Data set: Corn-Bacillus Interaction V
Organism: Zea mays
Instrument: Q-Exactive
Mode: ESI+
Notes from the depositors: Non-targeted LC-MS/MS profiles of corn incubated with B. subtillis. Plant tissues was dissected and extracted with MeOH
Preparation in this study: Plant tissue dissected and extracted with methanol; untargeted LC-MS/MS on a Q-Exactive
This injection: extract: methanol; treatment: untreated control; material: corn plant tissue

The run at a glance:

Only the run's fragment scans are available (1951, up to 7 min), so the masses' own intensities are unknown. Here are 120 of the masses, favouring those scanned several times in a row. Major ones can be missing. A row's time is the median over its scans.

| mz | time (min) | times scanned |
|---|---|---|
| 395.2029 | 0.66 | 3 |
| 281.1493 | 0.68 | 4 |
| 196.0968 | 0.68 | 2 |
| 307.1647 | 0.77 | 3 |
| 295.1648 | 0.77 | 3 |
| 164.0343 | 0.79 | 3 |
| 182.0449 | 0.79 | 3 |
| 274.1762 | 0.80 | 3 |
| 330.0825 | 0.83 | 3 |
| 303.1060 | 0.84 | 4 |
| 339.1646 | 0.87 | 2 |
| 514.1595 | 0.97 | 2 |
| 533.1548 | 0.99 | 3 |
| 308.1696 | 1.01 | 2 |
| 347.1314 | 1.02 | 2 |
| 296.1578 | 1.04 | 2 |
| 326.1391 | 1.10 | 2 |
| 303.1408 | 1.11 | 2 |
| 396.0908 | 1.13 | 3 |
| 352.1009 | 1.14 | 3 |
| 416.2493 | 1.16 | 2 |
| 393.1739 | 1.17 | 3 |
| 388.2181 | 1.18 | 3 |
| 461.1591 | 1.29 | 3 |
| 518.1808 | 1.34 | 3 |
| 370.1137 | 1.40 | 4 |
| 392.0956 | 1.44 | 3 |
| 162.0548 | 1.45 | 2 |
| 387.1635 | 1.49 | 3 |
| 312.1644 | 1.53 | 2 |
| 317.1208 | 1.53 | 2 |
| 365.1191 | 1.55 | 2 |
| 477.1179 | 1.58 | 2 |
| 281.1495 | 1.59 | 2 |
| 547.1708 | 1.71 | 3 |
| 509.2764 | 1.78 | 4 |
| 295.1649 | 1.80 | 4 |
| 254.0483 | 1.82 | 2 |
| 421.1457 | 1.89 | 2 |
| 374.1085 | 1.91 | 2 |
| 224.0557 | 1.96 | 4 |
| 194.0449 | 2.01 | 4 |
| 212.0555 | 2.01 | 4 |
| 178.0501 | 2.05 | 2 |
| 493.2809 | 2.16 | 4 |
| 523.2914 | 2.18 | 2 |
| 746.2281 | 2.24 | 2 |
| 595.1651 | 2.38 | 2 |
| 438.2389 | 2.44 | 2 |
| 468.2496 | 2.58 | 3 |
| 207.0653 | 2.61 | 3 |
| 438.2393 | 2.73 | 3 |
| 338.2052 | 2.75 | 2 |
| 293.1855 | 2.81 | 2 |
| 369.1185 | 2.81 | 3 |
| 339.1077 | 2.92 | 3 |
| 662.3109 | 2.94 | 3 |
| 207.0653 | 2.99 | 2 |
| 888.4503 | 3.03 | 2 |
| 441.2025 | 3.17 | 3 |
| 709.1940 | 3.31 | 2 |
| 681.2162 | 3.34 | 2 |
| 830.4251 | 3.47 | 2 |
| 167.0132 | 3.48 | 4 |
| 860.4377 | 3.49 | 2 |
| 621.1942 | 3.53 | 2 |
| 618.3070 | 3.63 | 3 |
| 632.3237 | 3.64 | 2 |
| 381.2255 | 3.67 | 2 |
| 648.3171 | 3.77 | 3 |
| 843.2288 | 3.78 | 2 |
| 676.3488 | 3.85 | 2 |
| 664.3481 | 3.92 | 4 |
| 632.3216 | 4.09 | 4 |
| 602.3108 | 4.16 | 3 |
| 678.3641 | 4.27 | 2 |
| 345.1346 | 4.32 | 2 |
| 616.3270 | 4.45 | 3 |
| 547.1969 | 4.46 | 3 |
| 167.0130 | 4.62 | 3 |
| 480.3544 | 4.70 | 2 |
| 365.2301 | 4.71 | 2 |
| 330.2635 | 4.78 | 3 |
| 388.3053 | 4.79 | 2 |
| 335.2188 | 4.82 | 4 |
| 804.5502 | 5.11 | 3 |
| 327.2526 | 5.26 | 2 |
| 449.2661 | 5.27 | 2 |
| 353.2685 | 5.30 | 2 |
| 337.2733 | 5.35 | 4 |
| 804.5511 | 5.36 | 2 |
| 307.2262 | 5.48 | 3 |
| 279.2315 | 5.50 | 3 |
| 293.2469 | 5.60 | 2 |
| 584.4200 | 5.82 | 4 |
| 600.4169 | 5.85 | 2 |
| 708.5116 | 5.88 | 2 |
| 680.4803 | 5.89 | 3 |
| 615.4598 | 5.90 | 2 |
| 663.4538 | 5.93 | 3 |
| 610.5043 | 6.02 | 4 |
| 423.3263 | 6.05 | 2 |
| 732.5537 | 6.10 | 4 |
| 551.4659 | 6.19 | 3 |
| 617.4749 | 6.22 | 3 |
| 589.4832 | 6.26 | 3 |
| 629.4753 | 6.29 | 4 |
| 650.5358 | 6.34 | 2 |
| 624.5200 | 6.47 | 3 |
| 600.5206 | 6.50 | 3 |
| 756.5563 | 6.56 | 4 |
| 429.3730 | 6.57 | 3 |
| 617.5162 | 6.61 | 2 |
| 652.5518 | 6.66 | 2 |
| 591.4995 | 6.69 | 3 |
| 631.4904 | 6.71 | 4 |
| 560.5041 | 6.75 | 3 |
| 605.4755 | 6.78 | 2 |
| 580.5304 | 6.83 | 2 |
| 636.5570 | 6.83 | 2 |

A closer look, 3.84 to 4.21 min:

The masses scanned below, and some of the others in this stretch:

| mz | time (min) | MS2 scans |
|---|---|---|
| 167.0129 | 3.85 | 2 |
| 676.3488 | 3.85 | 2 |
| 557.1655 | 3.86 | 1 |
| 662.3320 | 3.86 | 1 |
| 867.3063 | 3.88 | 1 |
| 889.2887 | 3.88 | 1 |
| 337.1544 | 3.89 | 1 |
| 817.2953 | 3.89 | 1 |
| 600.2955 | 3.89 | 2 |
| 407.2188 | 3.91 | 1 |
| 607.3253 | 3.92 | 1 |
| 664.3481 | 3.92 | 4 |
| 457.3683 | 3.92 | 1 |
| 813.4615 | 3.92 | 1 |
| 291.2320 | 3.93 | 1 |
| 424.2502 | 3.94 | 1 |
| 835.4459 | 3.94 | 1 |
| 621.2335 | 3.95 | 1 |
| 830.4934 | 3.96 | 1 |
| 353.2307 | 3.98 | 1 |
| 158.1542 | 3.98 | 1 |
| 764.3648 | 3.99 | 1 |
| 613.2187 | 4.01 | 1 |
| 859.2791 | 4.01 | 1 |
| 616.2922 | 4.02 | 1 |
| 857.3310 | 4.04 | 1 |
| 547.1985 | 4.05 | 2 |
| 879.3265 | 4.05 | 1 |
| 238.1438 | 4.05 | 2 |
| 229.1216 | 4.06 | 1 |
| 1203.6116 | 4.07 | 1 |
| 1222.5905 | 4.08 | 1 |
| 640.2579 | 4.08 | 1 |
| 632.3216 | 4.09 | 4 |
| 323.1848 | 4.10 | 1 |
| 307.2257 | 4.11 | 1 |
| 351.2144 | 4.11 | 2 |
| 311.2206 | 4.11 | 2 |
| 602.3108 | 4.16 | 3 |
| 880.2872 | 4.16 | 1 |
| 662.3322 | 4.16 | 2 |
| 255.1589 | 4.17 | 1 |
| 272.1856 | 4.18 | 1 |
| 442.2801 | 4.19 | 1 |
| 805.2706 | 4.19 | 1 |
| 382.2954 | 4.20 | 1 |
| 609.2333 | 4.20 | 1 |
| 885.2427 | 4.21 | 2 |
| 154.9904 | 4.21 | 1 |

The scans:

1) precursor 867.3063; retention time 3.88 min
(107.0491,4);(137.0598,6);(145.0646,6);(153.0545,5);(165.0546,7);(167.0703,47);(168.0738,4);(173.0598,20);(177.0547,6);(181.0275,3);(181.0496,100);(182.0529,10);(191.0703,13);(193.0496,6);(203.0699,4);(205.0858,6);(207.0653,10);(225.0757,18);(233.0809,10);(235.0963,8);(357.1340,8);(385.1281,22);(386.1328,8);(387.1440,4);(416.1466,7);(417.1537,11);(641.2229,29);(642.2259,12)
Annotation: C44H51O18+; most likely C44H50O18 as [M+H]+. No structure assigned.
Chance of each structure for C44H50O18 [M+H]+:
COc1cc(C(=O)C(CO)Oc2c(OC)cc(C3OCC4C(c5cc(OC)c(OC(CO)C(=O)c6cc(OC)c(O)c(OC)c6)c(OC)c5)OCC34)cc2OC)cc(OC)c1O (in silico): 13%
not listed: 87%
Peak formulas, by exact mass:
641.2229 C33H37O13+
417.1537 C22H25O8+
387.1440 C21H23O7+
385.1281 C21H21O7+
357.1340 C20H21O6+
235.0963 C13H15O4+
233.0809 C13H13O4+
225.0757 C11H13O5+
207.0653 C11H11O4+
205.0858 C12H13O3+
193.0496 C10H9O4+
191.0703 C11H11O3+
181.0496 C9H9O4+
177.0547 C10H9O3+
173.0598 C11H9O2+
167.0703 C9H11O3+
165.0546 C9H9O3+
153.0545 C8H9O3+
145.0646 C10H9O+
137.0598 C8H9O2+

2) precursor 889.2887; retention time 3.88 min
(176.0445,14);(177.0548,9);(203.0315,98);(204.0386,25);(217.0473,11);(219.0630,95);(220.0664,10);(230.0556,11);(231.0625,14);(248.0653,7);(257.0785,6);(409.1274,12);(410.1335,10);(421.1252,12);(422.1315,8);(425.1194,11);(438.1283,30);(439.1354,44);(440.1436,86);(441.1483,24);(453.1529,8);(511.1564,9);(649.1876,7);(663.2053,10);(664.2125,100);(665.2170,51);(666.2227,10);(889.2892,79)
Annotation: Appears at about the same time as scan 1, and the two masses fit one molecule, C44H50O18, as [M+H]+ there and [M+Na]+ here. So this ion is probably C44H50NaO18+.
Chance of each structure for C44H50O18 [M+Na]+:
COc1cc(C(=O)C(CO)Oc2c(OC)cc(C3OCC4C(c5cc(OC)c(OC(CO)C(=O)c6cc(OC)c(O)c(OC)c6)c(OC)c5)OCC34)cc2OC)cc(OC)c1O (in silico): 20%
not listed: 80%
Peak formulas, by exact mass:
889.2892 precursor
665.2170 C33H38NaO13+
649.1876 C32H34NaO13+
511.1564 C25H28NaO10+
440.1436 C22H25NaO8+•
421.1252 C22H22NaO7+
257.0785 C13H14NaO4+
231.0625 C11H12NaO4+
230.0556 C11H11NaO4+•
219.0630 C10H12NaO4+
217.0473 C10H10NaO4+
204.0386 C9H9NaO4+•
203.0315 C9H8NaO4+
177.0548 C10H9O3+
176.0445 C8H9NaO3+•

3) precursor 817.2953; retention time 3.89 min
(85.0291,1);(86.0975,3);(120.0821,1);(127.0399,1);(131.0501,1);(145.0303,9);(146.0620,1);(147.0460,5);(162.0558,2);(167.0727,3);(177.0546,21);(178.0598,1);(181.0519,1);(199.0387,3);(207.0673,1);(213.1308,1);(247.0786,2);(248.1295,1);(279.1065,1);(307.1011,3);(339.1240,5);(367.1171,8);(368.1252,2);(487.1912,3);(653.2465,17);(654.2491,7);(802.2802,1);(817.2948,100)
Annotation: Best ion formula, uncertain: C44H46N2NaO12+. This ion alone may not settle the call.
Peak formulas, by exact mass:
817.2948 precursor
368.1252 C22H19NNaO3+
339.1240 C20H19O5+
248.1295 C14H18NO3+
199.0387 C12H7O3+
177.0546 C10H9O3+
167.0727 C12H9N+•
162.0558 C9H8NO2+
131.0501 C9H7O+
127.0399 C6H7O3+
85.0291 C4H5O2+

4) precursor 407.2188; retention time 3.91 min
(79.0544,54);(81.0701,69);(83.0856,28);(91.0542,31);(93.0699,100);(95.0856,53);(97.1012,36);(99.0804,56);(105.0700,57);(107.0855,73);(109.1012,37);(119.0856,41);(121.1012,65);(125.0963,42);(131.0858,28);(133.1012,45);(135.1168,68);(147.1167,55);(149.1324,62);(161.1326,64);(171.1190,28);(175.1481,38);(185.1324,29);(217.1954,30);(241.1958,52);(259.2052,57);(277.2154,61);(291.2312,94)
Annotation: Fragments with one fitting formula: 161.1326 C12H17+, 149.1324 C11H17+, 147.1167 C11H15+, 135.1168 C10H15+, 133.1012 C10H13+, 131.0858 C10H11+, 121.1012 C9H13+, 119.0856 C9H11+, 109.1012 C8H13+, 107.0855 C8H11+, 105.0700 C8H9+, 97.1012 C7H13+, 95.0856 C7H11+, 93.0699 C7H9+, 91.0542 C7H7+, 83.0856 C6H11+, 81.0701 C6H9+, 79.0544 C6H7+. Possible markers: 91.0542 (benzyl or tropylium). Candidate ion formulas, none certain: C21H31N2O6+ 0.11. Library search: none.

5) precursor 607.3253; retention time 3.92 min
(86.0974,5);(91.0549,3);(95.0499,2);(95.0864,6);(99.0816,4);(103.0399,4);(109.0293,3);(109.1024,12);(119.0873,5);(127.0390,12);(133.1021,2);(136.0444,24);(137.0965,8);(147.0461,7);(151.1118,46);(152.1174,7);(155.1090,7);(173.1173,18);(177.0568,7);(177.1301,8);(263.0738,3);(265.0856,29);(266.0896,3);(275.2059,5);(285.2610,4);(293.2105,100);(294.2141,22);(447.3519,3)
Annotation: Fragments with one fitting formula: 137.0965 C9H13O+, 95.0864 C7H11+. Formula: undetermined. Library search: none.

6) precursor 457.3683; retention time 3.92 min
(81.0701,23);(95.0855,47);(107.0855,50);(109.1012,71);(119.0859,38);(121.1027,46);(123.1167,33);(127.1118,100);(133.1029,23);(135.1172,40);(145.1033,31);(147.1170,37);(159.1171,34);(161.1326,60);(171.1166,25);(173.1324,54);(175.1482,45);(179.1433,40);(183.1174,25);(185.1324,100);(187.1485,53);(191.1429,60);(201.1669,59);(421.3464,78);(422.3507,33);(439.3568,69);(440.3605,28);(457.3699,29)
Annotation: The ion is C30H49O3+.
Peak formulas, by exact mass:
457.3699 precursor
439.3568 C30H47O2+ (H2O lost)
421.3464 C30H45O+ (2 H2O lost)
191.1429 C13H19O+
187.1485 C14H19+
185.1324 C14H17+
183.1174 C14H15+
179.1433 C12H19O+
175.1482 C13H19+
173.1324 C13H17+
171.1166 C13H15+
161.1326 C12H17+
159.1171 C12H15+
147.1170 C11H15+
135.1172 C10H15+
127.1118 C8H15O+
123.1167 C9H15+
119.0859 C9H11+
109.1012 C8H13+
107.0855 C8H11+
95.0855 C7H11+
81.0701 C6H9+

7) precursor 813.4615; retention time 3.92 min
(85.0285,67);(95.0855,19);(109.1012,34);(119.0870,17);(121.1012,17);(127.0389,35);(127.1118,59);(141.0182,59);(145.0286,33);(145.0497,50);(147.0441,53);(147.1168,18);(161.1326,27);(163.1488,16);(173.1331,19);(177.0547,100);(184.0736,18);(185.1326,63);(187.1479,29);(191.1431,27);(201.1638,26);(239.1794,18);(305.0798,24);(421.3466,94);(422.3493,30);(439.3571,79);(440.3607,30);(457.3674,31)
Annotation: C42H69O15+; most likely C42H68O15 as [M+H]+. No structure assigned. Class: Steroids and steroid derivatives.
Peak formulas, by exact mass:
457.3674 C30H49O3+
439.3571 C30H47O2+
421.3466 C30H45O+
305.0798 C19H13O4+
239.1794 C18H23+
201.1638 C15H21+
191.1431 C13H19O+
187.1479 C14H19+
185.1326 C14H17+
177.0547 C10H9O3+
173.1331 C13H17+
163.1488 C12H19+
161.1326 C12H17+
147.1168 C11H15+
147.0441 C9H7O2+
145.0497 C6H9O4+
145.0286 C9H5O2+
141.0182 C6H5O4+
127.1118 C8H15O+
127.0389 C6H7O3+
121.1012 C9H13+
109.1012 C8H13+
95.0855 C7H11+
85.0285 C4H5O2+

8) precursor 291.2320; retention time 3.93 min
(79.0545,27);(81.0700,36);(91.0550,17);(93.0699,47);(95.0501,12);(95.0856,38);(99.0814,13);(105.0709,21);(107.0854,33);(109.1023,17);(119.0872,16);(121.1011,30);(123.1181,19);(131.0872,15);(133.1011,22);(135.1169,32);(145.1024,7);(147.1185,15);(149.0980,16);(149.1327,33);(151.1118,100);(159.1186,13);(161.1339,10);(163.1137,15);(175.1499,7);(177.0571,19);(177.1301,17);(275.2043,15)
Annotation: The ion is C19H31O2+.
Peak formulas, by exact mass:
151.1118 C10H15O+ (C9H16O lost)
149.1327 C11H17+ (C8H14O2 lost)
135.1169 C10H15+ (C9H16O2 lost)
133.1011 C10H13+ (C9H18O2 lost)
121.1011 C9H13+ (C10H18O2 lost)
107.0854 C8H11+ (C11H20O2 lost)
99.0814 C6H11O+ (C13H20O lost)
95.0856 C7H11+ (C12H20O2 lost)
95.0501 C6H7O+ (C13H24O lost)
93.0699 C7H9+ (C12H22O2 lost)
91.0550 C7H7+
81.0700 C6H9+
79.0545 C6H7+

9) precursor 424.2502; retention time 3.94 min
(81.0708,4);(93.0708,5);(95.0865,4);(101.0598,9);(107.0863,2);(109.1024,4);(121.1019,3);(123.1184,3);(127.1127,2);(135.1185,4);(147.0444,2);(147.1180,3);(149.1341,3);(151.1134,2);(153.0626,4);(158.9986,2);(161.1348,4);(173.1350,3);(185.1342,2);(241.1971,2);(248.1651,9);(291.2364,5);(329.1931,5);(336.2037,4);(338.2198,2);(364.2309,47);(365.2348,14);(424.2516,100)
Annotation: Mass differences fit C2H4O2 to 364.2309. Fragments with one fitting formula: 121.1019 C9H13+, 95.0865 C7H11+, 93.0708 C7H9+, 81.0708 C6H9+. Formula: undetermined. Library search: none.

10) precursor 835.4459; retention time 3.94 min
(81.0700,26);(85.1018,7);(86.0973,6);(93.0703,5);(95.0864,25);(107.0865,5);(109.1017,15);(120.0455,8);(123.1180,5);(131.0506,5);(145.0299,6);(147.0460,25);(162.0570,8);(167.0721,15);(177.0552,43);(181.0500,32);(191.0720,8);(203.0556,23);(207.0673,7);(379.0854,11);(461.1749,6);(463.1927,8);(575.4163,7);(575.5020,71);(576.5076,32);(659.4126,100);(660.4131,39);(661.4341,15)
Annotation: Elutes with scan 7, and together they fit one molecule, C42H68O15, as [M+H]+ there and [M+Na]+ here. So this ion is probably C42H68NaO15+.
Peak formulas, by exact mass:
659.4126 C36H60NaO9+ (C6H8O6 lost)
463.1927 C22H32NaO9+
203.0556 C8H11O6+
181.0500 C9H9O4+
177.0552 C10H9O3+
109.1017 C8H13+
107.0865 C8H11+
95.0864 C7H11+
93.0703 C7H9+
85.1018 C6H13+
81.0700 C6H9+

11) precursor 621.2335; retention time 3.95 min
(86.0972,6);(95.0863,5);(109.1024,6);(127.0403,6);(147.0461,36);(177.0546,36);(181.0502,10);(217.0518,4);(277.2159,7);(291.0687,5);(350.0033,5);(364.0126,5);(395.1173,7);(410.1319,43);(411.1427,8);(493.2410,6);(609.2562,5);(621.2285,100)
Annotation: Fragments with one fitting formula: 95.0863 C7H11+, 86.0972 C5H12N+. Formula: undetermined. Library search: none.

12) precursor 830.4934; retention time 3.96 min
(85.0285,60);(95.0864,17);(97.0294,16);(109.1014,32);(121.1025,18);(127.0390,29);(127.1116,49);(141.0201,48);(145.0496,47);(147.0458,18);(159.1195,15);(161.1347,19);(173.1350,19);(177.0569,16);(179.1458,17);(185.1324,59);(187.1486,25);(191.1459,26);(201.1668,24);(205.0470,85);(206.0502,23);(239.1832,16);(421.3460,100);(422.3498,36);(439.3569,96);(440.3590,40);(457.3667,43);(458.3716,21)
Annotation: Elutes with scan 7, and the two masses fit one molecule, C42H68O15, as [M+H]+ there and [M+NH4]+ here. The ion is then C42H72NO15+.
Peak formulas, by exact mass:
457.3667 C30H49O3+
439.3569 C30H47O2+
421.3460 C30H45O+
187.1486 C14H19+
185.1324 C14H17+
177.0569 C13H7N+•
145.0496 C6H9O4+
127.1116 C8H15O+
127.0390 C6H7O3+
109.1014 C8H13+
97.0294 C5H5O2+
95.0864 C7H11+
85.0285 C4H5O2+

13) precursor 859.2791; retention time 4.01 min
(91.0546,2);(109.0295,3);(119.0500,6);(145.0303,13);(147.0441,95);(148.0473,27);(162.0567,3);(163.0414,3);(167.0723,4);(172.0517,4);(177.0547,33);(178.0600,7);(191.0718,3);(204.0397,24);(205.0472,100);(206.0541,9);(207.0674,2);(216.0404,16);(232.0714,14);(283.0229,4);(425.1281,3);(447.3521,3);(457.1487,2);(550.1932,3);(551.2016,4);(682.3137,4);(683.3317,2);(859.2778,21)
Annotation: Best ion formula, uncertain: C43H48NaO17+.
Peak formulas, by exact mass:
859.2778 precursor
232.0714 C11H13NaO4+•
216.0404 C10H9NaO4+•
205.0472 C9H10NaO4+
204.0397 C9H9NaO4+•
177.0547 C10H9O3+
147.0441 C9H7O2+
119.0500 C8H7O+

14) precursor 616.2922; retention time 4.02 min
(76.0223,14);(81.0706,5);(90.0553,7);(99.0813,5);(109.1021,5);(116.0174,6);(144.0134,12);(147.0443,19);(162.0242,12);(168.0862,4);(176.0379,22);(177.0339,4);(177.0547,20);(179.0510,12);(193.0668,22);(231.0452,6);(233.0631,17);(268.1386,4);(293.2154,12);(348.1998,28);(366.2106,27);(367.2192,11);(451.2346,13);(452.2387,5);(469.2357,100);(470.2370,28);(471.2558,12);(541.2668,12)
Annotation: Fragments with one fitting formula: 99.0813 C6H11O+, 90.0553 C3H8NO2+. Formula: undetermined. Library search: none.

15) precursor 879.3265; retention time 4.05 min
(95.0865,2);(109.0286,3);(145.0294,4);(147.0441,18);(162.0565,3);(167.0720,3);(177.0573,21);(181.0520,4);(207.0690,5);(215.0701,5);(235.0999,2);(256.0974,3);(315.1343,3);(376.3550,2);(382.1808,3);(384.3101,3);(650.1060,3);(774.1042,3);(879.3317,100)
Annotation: Fragments with one fitting formula: 109.0286 C6H5O2+, 95.0865 C7H11+. Formula: undetermined. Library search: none.

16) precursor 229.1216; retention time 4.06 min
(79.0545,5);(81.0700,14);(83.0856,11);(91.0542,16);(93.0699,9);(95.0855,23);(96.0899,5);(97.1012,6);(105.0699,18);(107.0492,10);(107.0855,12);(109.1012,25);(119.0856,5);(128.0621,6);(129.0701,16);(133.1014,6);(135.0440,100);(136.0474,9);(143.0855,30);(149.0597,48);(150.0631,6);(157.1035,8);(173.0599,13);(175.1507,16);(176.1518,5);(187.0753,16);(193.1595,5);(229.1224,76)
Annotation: The ion is C15H17O2+.
Peak formulas, by exact mass:
229.1224 precursor
187.0753 C12H11O2+ (C3H6 lost)
173.0599 C11H9O2+ (C4H8 lost)
149.0597 C9H9O2+ (C6H8 lost)
143.0855 C11H11+ (C4H6O2 lost)
135.0440 C8H7O2+ (C7H10 lost)
133.1014 C10H13+ (C5H4O2 lost)
129.0701 C10H9+ (C5H8O2 lost)
119.0856 C9H11+ (C6H6O2 lost)
109.1012 C8H13+ (C7H4O2 lost)
107.0855 C8H11+ (C7H6O2 lost)
107.0492 C7H7O+ (C8H10O lost)
105.0699 C8H9+ (C7H8O2 lost)
97.1012 C7H13+ (C8H4O2 lost)
95.0855 C7H11+ (C8H6O2 lost)
93.0699 C7H9+ (C8H8O2 lost)
91.0542 C7H7+ (C8H10O2 lost)
83.0856 C6H11+ (C9H6O2 lost)
81.0700 C6H9+ (C9H8O2 lost)
79.0545 C6H7+ (C9H10O2 lost)

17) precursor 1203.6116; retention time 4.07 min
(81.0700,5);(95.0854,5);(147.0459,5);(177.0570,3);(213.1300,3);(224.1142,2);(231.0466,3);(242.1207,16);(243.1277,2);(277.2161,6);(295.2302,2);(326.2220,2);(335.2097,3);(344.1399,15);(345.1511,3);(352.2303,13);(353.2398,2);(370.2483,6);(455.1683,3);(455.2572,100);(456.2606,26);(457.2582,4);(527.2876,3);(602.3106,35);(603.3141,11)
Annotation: Best ion formula, uncertain: C56H95N6O18S2+. Class: Carboxylic acids and derivatives. This ion alone may not settle the call.
Peak formulas, by exact mass:
352.2303 C20H34NO2S+
242.1207 C12H20NO2S+
95.0854 C7H11+
81.0700 C6H9+

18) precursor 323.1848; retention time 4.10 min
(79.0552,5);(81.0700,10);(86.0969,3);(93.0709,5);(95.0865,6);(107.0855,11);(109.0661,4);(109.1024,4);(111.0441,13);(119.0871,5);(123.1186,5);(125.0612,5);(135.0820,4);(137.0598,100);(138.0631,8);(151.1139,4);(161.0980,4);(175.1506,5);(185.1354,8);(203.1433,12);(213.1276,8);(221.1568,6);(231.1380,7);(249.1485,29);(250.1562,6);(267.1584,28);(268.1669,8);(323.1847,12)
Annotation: C18H27O5+; most likely C18H26O5 as [M+H]+. No structure assigned.
Peak formulas, by exact mass:
323.1847 precursor
267.1584 C15H23O4+ (C3H4O lost)
249.1485 C15H21O3+ (C3H6O2 lost)
231.1380 C15H19O2+ (C3H8O3 lost)
213.1276 C15H17O+
203.1433 C14H19O+ (C4H8O4 lost)
137.0598 C8H9O2+ (C10H18O3 lost)
111.0441 C6H7O2+
107.0855 C8H11+
95.0865 C7H11+
93.0709 C7H9+
81.0700 C6H9+
79.0552 C6H7+

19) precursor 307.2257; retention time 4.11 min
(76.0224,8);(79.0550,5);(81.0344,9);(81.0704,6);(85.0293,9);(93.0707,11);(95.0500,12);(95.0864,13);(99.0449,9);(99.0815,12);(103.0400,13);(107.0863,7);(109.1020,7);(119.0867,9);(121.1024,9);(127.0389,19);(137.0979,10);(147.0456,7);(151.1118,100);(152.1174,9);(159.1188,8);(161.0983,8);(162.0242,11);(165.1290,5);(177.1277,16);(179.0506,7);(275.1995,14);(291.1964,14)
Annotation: The ion is C19H31O3+.
Chance of each structure for C19H30O3 [M+H]+:
Oxandrolone, CC12COC(=O)CC1CCC1C2CCC2(C)C1CCC2(C)O: 26%
CCC=CCC1C(=O)C=CC1CCCCCCCC(=O)OC: 4%
not listed: 70%
Peak formulas, by exact mass:
291.1964 C18H27O3+ (CH4 lost)
275.1995 C18H27O2+ (CH4O lost)
177.1277 C12H17O+ (C7H14O2 lost)
151.1118 C10H15O+ (C9H16O2 lost)
127.0389 C6H7O3+ (C13H24 lost)
109.1020 C8H13+ (C11H18O3 lost)
107.0863 C8H11+
99.0449 C5H7O2+
95.0864 C7H11+
95.0500 C6H7O+
93.0707 C7H9+
85.0293 C4H5O2+
81.0704 C6H9+
81.0344 C5H5O+
79.0550 C6H7+

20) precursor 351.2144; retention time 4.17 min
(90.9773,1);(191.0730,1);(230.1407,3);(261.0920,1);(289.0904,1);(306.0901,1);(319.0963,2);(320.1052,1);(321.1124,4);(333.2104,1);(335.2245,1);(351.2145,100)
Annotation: Best ion formula, uncertain: C20H31O5+. A better scan would help confirm this.

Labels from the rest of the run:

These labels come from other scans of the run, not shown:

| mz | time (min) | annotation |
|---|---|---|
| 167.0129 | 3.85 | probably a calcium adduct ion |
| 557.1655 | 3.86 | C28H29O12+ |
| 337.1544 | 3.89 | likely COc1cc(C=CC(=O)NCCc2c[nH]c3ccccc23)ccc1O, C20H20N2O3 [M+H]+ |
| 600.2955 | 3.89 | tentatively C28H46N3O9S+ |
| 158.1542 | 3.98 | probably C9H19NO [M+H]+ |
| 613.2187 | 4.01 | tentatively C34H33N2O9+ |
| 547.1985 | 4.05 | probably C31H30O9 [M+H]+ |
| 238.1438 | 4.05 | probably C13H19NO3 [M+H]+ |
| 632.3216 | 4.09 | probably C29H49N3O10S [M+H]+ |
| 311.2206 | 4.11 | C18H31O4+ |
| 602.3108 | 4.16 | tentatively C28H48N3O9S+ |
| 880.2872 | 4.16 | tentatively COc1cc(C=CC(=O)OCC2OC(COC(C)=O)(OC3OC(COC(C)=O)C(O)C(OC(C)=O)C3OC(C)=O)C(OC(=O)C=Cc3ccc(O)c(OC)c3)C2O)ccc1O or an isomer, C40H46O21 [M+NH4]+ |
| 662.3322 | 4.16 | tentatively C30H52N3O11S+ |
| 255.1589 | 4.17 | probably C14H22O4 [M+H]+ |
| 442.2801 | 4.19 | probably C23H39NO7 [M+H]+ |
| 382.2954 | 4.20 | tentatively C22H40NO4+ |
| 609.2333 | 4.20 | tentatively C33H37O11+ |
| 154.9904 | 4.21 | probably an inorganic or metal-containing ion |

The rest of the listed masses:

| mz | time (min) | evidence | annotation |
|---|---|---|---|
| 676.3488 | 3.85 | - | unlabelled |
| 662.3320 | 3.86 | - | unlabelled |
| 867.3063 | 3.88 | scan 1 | probably C44H50O18 [M+H]+ |
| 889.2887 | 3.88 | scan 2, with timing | probably [M+Na]+ of the molecule that gives 867.3063 (C44H50O18) |
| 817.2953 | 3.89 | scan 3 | tentatively C44H46N2NaO12+ |
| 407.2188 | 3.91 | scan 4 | unlabelled |
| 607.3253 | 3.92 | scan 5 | unlabelled |
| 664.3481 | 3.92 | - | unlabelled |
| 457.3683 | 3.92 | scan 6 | C30H49O3+ |
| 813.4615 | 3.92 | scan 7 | probably C42H68O15 [M+H]+ |
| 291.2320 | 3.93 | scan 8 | C19H31O2+ |
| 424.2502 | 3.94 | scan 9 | unlabelled |
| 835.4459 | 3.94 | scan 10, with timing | probably [M+Na]+ of the molecule that gives 813.4615 (C42H68O15) |
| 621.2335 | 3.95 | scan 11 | unlabelled |
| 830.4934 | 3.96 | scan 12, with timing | probably [M+NH4]+ of the molecule that gives 813.4615 (C42H68O15) |
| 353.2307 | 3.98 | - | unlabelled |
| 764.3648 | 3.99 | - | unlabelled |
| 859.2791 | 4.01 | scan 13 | tentatively C43H48NaO17+ |
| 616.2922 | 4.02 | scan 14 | unlabelled |
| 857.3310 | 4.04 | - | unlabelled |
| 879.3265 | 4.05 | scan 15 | unlabelled |
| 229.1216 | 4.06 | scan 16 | C15H17O2+ |
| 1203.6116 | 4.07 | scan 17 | tentatively C56H95N6O18S2+ |
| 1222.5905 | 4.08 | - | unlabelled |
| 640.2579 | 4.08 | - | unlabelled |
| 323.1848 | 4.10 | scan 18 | probably C18H26O5 [M+H]+ |
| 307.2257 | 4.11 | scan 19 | C19H31O3+ |
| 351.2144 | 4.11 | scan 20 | tentatively C20H31O5+ |
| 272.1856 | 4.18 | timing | probably [M+NH4]+ of the molecule that gives 255.1589 (C14H22O4) |
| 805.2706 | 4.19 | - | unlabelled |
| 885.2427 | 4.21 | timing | probably [M+Na]+ of the molecule that gives 880.2872 (C40H46O21) |

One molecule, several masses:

- At 3.88 min, 2 masses probably come from one molecule, C44H50O18: 867.3063 [M+H]+ and 889.2887 [M+Na]+.
- At 3.92 min, 3 masses probably come from one molecule, C42H68O15: 813.4615 [M+H]+, 835.4459 [M+Na]+ and 830.4934 [M+NH4]+.
- At 4.16 min, 2 masses probably come from one molecule, tentatively COc1cc(C=CC(=O)OCC2OC(COC(C)=O)(OC3OC(COC(C)=O)C(O)C(OC(C)=O)C3OC(C)=O)C(OC(=O)C=Cc3ccc(O)c(OC)c3)C2O)ccc1O or an isomer (C40H46O21): 880.2872 [M+NH4]+ and 885.2427 [M+Na]+.
- At 4.17 min, 2 masses probably come from one molecule, C14H22O4: 255.1589 [M+H]+ and 272.1856 [M+NH4]+.